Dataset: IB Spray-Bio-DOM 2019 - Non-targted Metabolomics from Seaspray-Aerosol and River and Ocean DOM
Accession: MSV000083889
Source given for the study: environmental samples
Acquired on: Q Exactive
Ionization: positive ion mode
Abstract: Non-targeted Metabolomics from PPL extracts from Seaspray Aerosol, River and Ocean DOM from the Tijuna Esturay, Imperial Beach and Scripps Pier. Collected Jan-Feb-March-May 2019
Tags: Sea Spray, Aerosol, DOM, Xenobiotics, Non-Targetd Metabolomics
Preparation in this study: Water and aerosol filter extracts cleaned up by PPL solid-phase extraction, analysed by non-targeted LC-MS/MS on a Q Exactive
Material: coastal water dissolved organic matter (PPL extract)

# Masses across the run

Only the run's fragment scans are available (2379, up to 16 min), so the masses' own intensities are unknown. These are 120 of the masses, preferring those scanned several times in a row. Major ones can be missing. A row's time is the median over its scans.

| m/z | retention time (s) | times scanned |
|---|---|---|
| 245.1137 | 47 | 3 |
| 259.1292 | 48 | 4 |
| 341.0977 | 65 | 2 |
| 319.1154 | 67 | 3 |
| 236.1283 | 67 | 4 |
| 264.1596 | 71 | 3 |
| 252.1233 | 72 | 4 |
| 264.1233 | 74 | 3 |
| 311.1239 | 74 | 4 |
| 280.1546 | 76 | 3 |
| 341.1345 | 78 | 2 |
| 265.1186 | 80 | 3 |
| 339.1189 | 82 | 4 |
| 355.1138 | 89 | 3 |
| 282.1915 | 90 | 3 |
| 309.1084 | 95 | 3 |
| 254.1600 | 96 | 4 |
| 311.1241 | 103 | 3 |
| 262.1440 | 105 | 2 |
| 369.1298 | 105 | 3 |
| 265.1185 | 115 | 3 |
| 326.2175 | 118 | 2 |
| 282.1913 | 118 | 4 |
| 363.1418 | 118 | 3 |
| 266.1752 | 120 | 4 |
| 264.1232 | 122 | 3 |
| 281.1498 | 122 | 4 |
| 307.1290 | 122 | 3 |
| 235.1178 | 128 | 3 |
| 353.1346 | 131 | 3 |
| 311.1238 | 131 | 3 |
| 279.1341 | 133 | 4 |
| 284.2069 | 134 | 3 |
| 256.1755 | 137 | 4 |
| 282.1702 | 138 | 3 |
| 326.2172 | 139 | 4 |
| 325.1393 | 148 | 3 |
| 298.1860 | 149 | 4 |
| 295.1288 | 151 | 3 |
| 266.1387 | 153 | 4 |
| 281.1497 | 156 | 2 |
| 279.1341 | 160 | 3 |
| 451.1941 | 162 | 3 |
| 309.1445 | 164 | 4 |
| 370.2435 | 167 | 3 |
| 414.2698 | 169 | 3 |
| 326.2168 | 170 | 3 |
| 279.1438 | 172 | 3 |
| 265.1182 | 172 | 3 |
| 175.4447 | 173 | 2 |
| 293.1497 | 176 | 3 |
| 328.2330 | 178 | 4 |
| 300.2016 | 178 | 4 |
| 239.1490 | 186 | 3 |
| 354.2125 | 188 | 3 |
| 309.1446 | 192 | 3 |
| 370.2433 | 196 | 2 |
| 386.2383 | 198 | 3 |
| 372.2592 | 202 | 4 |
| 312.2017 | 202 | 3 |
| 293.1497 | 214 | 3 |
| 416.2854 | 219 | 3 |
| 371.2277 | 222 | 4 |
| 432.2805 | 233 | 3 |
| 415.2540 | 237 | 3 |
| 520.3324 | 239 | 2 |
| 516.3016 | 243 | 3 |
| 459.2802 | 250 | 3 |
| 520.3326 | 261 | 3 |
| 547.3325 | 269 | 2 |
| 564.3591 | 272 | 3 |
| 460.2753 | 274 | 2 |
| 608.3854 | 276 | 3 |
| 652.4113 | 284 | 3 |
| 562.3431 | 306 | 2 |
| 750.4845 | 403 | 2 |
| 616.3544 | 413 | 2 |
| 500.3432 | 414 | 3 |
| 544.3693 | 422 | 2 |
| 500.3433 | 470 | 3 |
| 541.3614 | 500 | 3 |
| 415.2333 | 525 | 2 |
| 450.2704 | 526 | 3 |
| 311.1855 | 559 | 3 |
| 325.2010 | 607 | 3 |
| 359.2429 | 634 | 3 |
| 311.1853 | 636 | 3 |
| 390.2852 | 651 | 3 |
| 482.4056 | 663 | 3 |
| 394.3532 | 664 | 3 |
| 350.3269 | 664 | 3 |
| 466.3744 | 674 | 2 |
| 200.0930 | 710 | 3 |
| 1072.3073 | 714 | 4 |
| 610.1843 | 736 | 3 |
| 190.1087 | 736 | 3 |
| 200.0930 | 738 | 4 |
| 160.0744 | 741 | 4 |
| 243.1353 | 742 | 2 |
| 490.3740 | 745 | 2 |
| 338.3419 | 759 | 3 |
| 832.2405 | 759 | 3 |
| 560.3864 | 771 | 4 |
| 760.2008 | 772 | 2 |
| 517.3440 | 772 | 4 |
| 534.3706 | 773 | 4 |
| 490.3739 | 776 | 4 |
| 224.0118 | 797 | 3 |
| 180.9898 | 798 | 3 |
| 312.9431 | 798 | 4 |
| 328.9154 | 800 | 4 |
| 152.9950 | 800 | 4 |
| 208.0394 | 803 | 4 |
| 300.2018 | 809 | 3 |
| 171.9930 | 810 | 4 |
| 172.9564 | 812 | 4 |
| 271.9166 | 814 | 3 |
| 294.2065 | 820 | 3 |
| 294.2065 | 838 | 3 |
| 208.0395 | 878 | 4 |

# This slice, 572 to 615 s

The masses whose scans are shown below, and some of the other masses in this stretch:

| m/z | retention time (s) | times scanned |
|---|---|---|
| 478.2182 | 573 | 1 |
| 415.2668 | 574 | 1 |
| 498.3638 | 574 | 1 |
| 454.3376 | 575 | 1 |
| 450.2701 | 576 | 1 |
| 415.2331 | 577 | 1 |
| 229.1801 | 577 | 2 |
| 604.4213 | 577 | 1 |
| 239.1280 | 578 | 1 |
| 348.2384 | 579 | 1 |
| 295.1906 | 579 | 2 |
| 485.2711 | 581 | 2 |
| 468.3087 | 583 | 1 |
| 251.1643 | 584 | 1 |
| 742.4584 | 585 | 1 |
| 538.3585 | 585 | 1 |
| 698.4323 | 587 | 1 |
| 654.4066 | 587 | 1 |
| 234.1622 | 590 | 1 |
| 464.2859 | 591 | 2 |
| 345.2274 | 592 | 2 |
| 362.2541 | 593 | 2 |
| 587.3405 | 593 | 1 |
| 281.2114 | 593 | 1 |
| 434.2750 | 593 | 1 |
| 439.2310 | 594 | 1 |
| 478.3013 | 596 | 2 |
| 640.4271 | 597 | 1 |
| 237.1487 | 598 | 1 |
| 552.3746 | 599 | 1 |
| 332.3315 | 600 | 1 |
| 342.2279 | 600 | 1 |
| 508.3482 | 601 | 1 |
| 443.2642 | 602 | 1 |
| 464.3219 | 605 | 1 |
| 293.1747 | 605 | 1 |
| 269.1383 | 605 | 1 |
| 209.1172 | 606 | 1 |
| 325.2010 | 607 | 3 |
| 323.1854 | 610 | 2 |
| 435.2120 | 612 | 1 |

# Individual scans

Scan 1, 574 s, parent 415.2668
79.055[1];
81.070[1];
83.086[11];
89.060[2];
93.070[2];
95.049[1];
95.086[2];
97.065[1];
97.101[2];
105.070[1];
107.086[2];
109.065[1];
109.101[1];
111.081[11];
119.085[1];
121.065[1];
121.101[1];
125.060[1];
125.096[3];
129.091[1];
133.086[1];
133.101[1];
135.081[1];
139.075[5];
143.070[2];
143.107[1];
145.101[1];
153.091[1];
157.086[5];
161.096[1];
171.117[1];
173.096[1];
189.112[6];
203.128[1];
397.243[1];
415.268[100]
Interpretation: Low-mass fragments fit 157.086 C8H13O3+, 153.091 C9H13O2+, 145.101 C11H13+, 143.107 C8H15O2+, 143.070 C7H11O3+, 139.075 C8H11O2+, 135.081 C9H11O+, 129.091 C7H13O2+, 125.096 C8H13O+, 125.060 C7H9O2+, 121.101 C9H13+, 121.065 C8H9O+, 119.085 C9H11+, 111.081 C7H11O+, 109.101 C8H13+, 109.065 C7H9O+, 107.086 C8H11+, 105.070 C8H9+, 97.101 C7H13+, 97.065 C6H9O+, 95.086 C7H11+, 95.049 C6H7O+, 93.070 C7H9+, 89.060 C4H9O2+, 83.086 C6H11+, 81.070 C6H9+, 79.055 C6H7+. Commonly read as 89.060 (polyethylene glycol unit), though other structures fit.

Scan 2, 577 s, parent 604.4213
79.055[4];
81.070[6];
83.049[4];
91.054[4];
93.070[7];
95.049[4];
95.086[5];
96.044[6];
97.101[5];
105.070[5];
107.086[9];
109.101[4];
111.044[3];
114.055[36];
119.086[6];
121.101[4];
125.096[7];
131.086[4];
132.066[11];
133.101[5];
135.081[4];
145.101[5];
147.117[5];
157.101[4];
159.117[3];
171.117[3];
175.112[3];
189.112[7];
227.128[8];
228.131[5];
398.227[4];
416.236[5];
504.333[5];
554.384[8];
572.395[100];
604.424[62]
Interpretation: The ion is C35H58NO7+.
Peaks: 79.055 C6H7+; 81.070 C6H9+; 91.054 C7H7+; 93.070 C7H9+; 95.086 C7H11+; 96.044 C5H6NO+; 97.101 C7H13+; 105.070 C8H9+; 107.086 C8H11+; 109.101 C8H13+; 114.055 C5H8NO2+; 119.086 C9H11+; 121.101 C9H13+; 125.096 C8H13O+; 131.086 C10H11+; 132.066 C5H10NO3+; 135.081 C9H11O+; 145.101 C11H13+; 147.117 C11H15+; 157.101 C12H13+; 189.112 C9H17O4+; 227.128 C12H19O4+; 504.333 C29H46NO6+; 554.384 C34H52NO5+; 572.395 C34H54NO6+ (loss of CH4O); 604.424 precursor

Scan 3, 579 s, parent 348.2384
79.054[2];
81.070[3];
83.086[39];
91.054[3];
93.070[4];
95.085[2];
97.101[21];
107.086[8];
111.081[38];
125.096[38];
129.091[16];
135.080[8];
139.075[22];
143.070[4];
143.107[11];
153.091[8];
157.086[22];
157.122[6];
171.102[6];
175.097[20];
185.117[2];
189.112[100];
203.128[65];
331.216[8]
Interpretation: Ion C17H34NO6+, likely [M+NH4]+ of C17H30O6; structure open.
Structure candidates for C17H30O6 [M+NH4]+, most likely first: O=C(O)CCCCCCCOC(=O)CCCCCCCC(=O)O (in silico) 11%; other 89%
Peaks: 83.086 C6H11+; 97.101 C7H13+; 107.086 C8H11+; 111.081 C7H11O+; 125.096 C8H13O+; 129.091 C7H13O2+; 135.080 C9H11O+; 139.075 C8H11O2+; 143.070 C7H11O3+; 143.107 C8H15O2+; 153.091 C9H13O2+; 157.086 C8H13O3+; 157.122 C9H17O2+; 171.102 C9H15O3+; 175.097 C8H15O4+; 189.112 C9H17O4+; 203.128 C10H19O4+

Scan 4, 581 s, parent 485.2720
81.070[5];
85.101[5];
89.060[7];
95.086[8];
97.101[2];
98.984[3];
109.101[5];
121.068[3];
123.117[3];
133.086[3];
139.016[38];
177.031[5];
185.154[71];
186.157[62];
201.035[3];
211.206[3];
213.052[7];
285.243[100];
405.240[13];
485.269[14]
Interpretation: Best ion formula, uncertain: C23H42NaO9+. Another ion of the same compound would help confirm this.
Peaks: 81.070 C6H9+; 85.101 C6H13+; 89.060 C4H9O2+; 95.086 C7H11+; 109.101 C8H13+; 185.154 C11H21O2+; 285.243 C17H33O3+; 485.269 precursor

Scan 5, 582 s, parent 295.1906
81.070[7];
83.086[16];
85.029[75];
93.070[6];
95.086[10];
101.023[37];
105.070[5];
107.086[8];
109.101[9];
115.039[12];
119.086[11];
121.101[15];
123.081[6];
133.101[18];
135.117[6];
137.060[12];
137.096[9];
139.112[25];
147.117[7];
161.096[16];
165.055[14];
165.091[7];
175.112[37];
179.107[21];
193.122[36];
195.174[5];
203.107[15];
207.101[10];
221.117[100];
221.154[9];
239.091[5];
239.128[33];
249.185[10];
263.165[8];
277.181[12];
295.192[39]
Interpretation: Ion C17H27O4+, likely [M+H]+ of C17H26O4; structure open.
Peaks: 81.070 C6H9+; 83.086 C6H11+; 85.029 C4H5O2+; 93.070 C7H9+; 95.086 C7H11+; 101.023 C4H5O3+; 105.070 C8H9+; 107.086 C8H11+; 109.101 C8H13+; 115.039 C5H7O3+; 119.086 C9H11+; 121.101 C9H13+; 123.081 C8H11O+; 135.117 C10H15+; 137.060 C8H9O2+; 137.096 C9H13O+; 139.112 C9H15O+; 147.117 C11H15+; 161.096 C11H13O+; 165.055 C9H9O3+; 165.091 C10H13O2+; 175.112 C12H15O+; 179.107 C11H15O2+; 193.122 C12H17O2+; 195.174 C13H23O+; 207.101 C12H15O3+ (loss of C5H12O); 221.117 C13H17O3+ (loss of C4H10O); 221.154 C14H21O2+ (loss of C3H6O2); 239.128 C13H19O4+ (loss of C4H8); 249.185 C16H25O2+ (loss of CH2O2); 263.165 C16H23O3+ (loss of CH4O); 277.181 C17H25O3+ (loss of H2O); 295.192 precursor

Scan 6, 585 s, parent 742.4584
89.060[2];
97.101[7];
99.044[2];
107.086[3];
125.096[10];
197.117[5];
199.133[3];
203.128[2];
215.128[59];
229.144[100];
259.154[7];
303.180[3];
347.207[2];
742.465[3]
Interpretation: Ion C35H68NO15+, likely [M+NH4]+ of C35H64O15; structure open. Likely class: Carboxylic acids and derivatives.
Structure candidates for C35H64O15 [M+NH4]+, most likely first: O=C(O)CCCCCCCCC(=O)OCCOCCOCCOCCOCCOCCOCCOCCOC(=O)CCCCCCCC(=O)O (in silico) 13%; other 87%
Peaks: 97.101 C7H13+; 125.096 C8H13O+; 197.117 C11H17O3+; 215.128 C11H19O4+; 229.144 C12H21O4+; 259.154 C13H23O5+; 742.465 precursor

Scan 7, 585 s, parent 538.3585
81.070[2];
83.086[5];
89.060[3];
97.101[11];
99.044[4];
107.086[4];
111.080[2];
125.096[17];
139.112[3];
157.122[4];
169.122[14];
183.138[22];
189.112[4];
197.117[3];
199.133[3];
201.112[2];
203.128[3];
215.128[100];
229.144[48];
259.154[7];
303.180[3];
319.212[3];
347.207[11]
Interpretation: Ion C26H52NO10+, likely [M+NH4]+ of C26H48O10; structure open.
Peaks: 83.086 C6H11+; 97.101 C7H13+; 125.096 C8H13O+; 157.122 C9H17O2+; 169.122 C10H17O2+; 183.138 C11H19O2+; 215.128 C11H19O4+; 229.144 C12H21O4+; 259.154 C13H23O5+; 347.207 C17H31O7+

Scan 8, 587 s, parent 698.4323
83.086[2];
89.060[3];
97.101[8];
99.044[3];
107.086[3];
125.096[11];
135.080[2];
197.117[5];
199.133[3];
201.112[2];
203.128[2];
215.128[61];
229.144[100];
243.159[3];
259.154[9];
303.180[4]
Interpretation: Ion C33H64NO14+, likely [M+NH4]+ of C33H60O14; structure open. Likely class: Carboxylic acids and derivatives.
Structure candidates for C33H60O14 [M+NH4]+, most likely first: O=C(O)CCCCCCCCC(=O)OCCOCCOCCOCCOCCOCCOCCOC(=O)CCCCCCCC(=O)O (in silico) 21%; other 79%
Peaks: 97.101 C7H13+; 125.096 C8H13O+; 197.117 C11H17O3+; 215.128 C11H19O4+; 229.144 C12H21O4+; 259.154 C13H23O5+

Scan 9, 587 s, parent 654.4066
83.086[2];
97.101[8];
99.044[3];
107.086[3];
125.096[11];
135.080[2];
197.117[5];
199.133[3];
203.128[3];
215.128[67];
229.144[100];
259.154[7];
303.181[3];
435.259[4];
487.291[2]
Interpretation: Ion C31H60NO13+, likely [M+NH4]+ of C31H56O13; structure open. Likely class: Carboxylic acids and derivatives.
Structure candidates for C31H56O13 [M+NH4]+, most likely first: O=C(O)CCCCCCCCC(=O)OCCOCCOCCOCCOCCOCCOC(=O)CCCCCCCC(=O)O (in silico) 22%; other 78%
Peaks: 97.101 C7H13+; 125.096 C8H13O+; 197.117 C11H17O3+; 215.128 C11H19O4+; 229.144 C12H21O4+; 259.154 C13H23O5+

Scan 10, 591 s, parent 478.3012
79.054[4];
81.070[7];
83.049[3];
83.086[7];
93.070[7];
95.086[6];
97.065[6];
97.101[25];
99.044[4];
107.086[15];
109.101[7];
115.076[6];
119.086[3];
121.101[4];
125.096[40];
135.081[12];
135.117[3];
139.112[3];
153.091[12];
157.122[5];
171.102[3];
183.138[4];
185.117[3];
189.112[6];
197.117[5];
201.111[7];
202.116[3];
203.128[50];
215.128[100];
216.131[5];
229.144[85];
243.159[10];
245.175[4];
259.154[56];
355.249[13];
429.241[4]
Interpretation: Ion C23H44NO9+, likely [M+NH4]+ of C23H40O9; structure open. Likely class: Carboxylic acids and derivatives.
Peaks: 79.054 C6H7+; 81.070 C6H9+; 83.086 C6H11+; 93.070 C7H9+; 95.086 C7H11+; 97.065 C6H9O+; 97.101 C7H13+; 99.044 C5H7O2+; 107.086 C8H11+; 109.101 C8H13+; 115.076 C6H11O2+; 125.096 C8H13O+; 135.081 C9H11O+; 153.091 C9H13O2+; 157.122 C9H17O2+; 189.112 C9H17O4+; 197.117 C11H17O3+; 201.111 C10H17O4+; 203.128 C10H19O4+; 215.128 C11H19O4+; 229.144 C12H21O4+; 243.159 C13H23O4+; 259.154 C13H23O5+; 355.249 C20H35O5+

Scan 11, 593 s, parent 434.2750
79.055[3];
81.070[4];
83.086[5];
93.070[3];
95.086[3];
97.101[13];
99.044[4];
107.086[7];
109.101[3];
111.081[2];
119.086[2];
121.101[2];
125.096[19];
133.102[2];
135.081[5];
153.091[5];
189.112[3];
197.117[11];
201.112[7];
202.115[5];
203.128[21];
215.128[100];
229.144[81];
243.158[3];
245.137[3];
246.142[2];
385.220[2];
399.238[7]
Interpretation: Tentatively 10-(9-carboxynonanoyloxymethoxy)-10-oxodecanoic acid, O=C(O)CCCCCCCCC(=O)OCOC(=O)CCCCCCCCC(=O)O or a related isomer (C21H36O8, [M+NH4]+).
Peaks: 81.070 C6H9+; 83.086 C6H11+; 97.101 C7H13+; 107.086 C8H11+; 125.096 C8H13O+; 135.081 C9H11O+; 153.091 C9H13O2+; 197.117 C11H17O3+; 201.112 C10H17O4+; 203.128 C10H19O4+; 215.128 C11H19O4+; 229.144 C12H21O4+; 399.238 C21H35O7+ (loss of H2O + NH3)

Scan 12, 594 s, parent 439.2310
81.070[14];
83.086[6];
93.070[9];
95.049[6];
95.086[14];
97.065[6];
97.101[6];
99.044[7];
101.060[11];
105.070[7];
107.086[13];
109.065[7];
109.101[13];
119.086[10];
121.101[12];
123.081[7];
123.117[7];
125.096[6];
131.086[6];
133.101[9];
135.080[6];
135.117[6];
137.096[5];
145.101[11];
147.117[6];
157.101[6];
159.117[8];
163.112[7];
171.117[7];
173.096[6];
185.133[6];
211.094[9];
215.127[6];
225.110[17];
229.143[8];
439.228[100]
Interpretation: Appears at about the same time as scan 11, and the two masses fit one molecule, C21H36O8, as [M+NH4]+ there and [M+Na]+ here. That would make the ion C21H36NaO8+.
Peaks: 81.070 C6H9+; 83.086 C6H11+; 93.070 C7H9+; 95.049 C6H7O+; 95.086 C7H11+; 97.065 C6H9O+; 97.101 C7H13+; 99.044 C5H7O2+; 101.060 C5H9O2+; 105.070 C8H9+; 107.086 C8H11+; 109.065 C7H9O+; 109.101 C8H13+; 119.086 C9H11+; 121.101 C9H13+; 123.081 C8H11O+; 123.117 C9H15+; 125.096 C8H13O+; 131.086 C10H11+; 135.080 C9H11O+; 135.117 C10H15+; 137.096 C9H13O+; 145.101 C11H13+; 147.117 C11H15+; 157.101 C12H13+; 159.117 C12H15+; 163.112 C11H15O+; 171.117 C13H15+; 173.096 C12H13O+; 185.133 C14H17+; 211.094 C9H16NaO4+; 215.127 C11H19O4+; 225.110 C10H18NaO4+; 229.143 C12H21O4+; 439.228 precursor

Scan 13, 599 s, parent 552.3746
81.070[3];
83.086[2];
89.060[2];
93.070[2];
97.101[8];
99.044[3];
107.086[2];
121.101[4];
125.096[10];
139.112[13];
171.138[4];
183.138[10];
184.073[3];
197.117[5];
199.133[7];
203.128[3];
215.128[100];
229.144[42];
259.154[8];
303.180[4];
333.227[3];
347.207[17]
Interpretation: Ion C27H54NO10+, likely [M+NH4]+ of C27H50O10; structure open.
Peaks: 97.101 C7H13+; 121.101 C9H13+; 125.096 C8H13O+; 139.112 C9H15O+; 171.138 C10H19O2+; 183.138 C11H19O2+; 197.117 C11H17O3+; 199.133 C11H19O3+; 215.128 C11H19O4+; 229.144 C12H21O4+; 259.154 C13H23O5+; 347.207 C17H31O7+

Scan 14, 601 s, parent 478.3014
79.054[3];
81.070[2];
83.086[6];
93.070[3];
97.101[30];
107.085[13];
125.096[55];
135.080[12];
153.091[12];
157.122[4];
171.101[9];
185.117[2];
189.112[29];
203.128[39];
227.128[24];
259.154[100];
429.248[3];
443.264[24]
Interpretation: Best ion formula, uncertain: C23H44NO9+.
Peaks: 83.086 C6H11+; 97.101 C7H13+; 107.085 C8H11+; 125.096 C8H13O+; 135.080 C9H11O+; 153.091 C9H13O2+; 157.122 C9H17O2+; 171.101 C9H15O3+; 189.112 C9H17O4+; 203.128 C10H19O4+; 227.128 C12H19O4+; 259.154 C13H23O5+; 443.264 C23H39O8+ (loss of H2O + NH3)

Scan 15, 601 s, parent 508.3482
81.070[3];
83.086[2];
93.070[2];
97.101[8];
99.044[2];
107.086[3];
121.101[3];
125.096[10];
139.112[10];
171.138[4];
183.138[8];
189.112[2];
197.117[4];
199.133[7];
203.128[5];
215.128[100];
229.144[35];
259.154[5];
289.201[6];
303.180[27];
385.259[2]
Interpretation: Ion C25H50NO9+, likely [M+NH4]+ of C25H46O9; structure open.
Peaks: 97.101 C7H13+; 125.096 C8H13O+; 139.112 C9H15O+; 183.138 C11H19O2+; 197.117 C11H17O3+; 199.133 C11H19O3+; 203.128 C10H19O4+; 215.128 C11H19O4+; 229.144 C12H21O4+; 259.154 C13H23O5+; 289.201 C15H29O5+; 303.180 C15H27O6+

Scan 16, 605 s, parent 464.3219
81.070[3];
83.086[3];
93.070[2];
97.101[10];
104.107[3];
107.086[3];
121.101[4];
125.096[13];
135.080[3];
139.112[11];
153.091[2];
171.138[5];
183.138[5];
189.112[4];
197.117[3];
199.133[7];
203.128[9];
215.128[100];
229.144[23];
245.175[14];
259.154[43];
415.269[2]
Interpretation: Ion C23H46NO8+, likely [M+NH4]+ of C23H42O8; structure open.
Peaks: 97.101 C7H13+; 125.096 C8H13O+; 139.112 C9H15O+; 171.138 C10H19O2+; 183.138 C11H19O2+; 199.133 C11H19O3+; 203.128 C10H19O4+; 215.128 C11H19O4+; 229.144 C12H21O4+; 245.175 C13H25O4+; 259.154 C13H23O5+

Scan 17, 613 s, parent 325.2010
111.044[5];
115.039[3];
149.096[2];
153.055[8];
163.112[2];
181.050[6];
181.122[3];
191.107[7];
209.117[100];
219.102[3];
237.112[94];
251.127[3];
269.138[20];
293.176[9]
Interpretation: Ion C18H29O5+, likely [M+H]+ of C18H28O5; structure open.
Peaks: 111.044 C6H7O2+; 153.055 C8H9O3+; 181.050 C9H9O4+; 191.107 C12H15O2+; 209.117 C12H17O3+; 237.112 C13H17O4+ (loss of C5H12O); 269.138 C14H21O5+ (loss of C4H8); 293.176 C17H25O4+ (loss of CH4O)

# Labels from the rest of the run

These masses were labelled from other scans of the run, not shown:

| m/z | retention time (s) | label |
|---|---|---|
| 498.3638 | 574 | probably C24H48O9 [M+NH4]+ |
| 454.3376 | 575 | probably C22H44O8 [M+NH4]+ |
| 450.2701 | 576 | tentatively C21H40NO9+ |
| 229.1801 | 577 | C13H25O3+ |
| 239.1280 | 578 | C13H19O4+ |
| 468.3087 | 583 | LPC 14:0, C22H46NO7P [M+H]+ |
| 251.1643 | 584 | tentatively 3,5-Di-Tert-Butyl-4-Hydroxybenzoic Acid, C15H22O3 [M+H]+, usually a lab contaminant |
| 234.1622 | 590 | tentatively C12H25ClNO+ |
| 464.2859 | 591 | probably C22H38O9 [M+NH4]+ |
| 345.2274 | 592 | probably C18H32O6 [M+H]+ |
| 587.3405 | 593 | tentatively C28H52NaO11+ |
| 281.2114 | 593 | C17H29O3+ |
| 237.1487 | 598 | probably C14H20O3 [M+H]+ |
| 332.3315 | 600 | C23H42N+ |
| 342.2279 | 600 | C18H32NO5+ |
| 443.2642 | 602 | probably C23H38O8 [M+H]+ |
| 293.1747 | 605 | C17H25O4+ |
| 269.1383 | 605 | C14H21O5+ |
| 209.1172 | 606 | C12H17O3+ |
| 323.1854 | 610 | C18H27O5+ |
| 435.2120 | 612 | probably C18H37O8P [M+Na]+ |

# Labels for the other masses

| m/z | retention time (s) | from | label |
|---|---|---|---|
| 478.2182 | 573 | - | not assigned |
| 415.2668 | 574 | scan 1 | not assigned |
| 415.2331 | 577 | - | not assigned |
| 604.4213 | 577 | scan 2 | C35H58NO7+ |
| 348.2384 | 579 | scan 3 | probably C17H30O6 [M+NH4]+ |
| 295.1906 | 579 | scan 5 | probably C17H26O4 [M+H]+ |
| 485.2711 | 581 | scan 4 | tentatively C23H42NaO9+ |
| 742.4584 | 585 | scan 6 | probably C35H64O15 [M+NH4]+ |
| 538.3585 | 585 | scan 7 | probably C26H48O10 [M+NH4]+ |
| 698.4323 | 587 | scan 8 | probably C33H60O14 [M+NH4]+ |
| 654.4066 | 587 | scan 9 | probably C31H56O13 [M+NH4]+ |
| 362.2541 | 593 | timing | probably [M+NH4]+ of the molecule that gives 345.2274 (C18H32O6) |
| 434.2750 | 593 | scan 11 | tentatively 10-(9-carboxynonanoyloxymethoxy)-10-oxodecanoic acid or an isomer, C21H36O8 [M+NH4]+, usually a lab contaminant |
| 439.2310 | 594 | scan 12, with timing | probably [M+Na]+ of the molecule that gives 434.2750 (C21H36O8), usually a lab contaminant |
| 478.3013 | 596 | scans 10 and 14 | probably C23H40O9 [M+NH4]+ |
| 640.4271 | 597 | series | likely an ethoxylated polymer, in a series 44.026 Da apart in neutral mass |
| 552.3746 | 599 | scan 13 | probably C27H50O10 [M+NH4]+, in a PEG-type series, so probably a contaminant |
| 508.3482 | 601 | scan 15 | probably C25H46O9 [M+NH4]+, in a PEG-type series, so probably a contaminant |
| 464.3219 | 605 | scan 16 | probably C23H42O8 [M+NH4]+, in a PEG-type series, so probably a contaminant |
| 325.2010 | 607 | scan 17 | probably C18H28O5 [M+H]+ |

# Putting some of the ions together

- At 592 s, 2 masses probably come from one molecule, C18H32O6: 345.2274 [M+H]+ and 362.2541 [M+NH4]+.
- At 593 s, 2 masses probably come from one molecule, tentatively 10-(9-carboxynonanoyloxymethoxy)-10-oxodecanoic acid or an isomer (C21H36O8), usually a lab contaminant: 434.2750 [M+NH4]+ and 439.2310 [M+Na]+.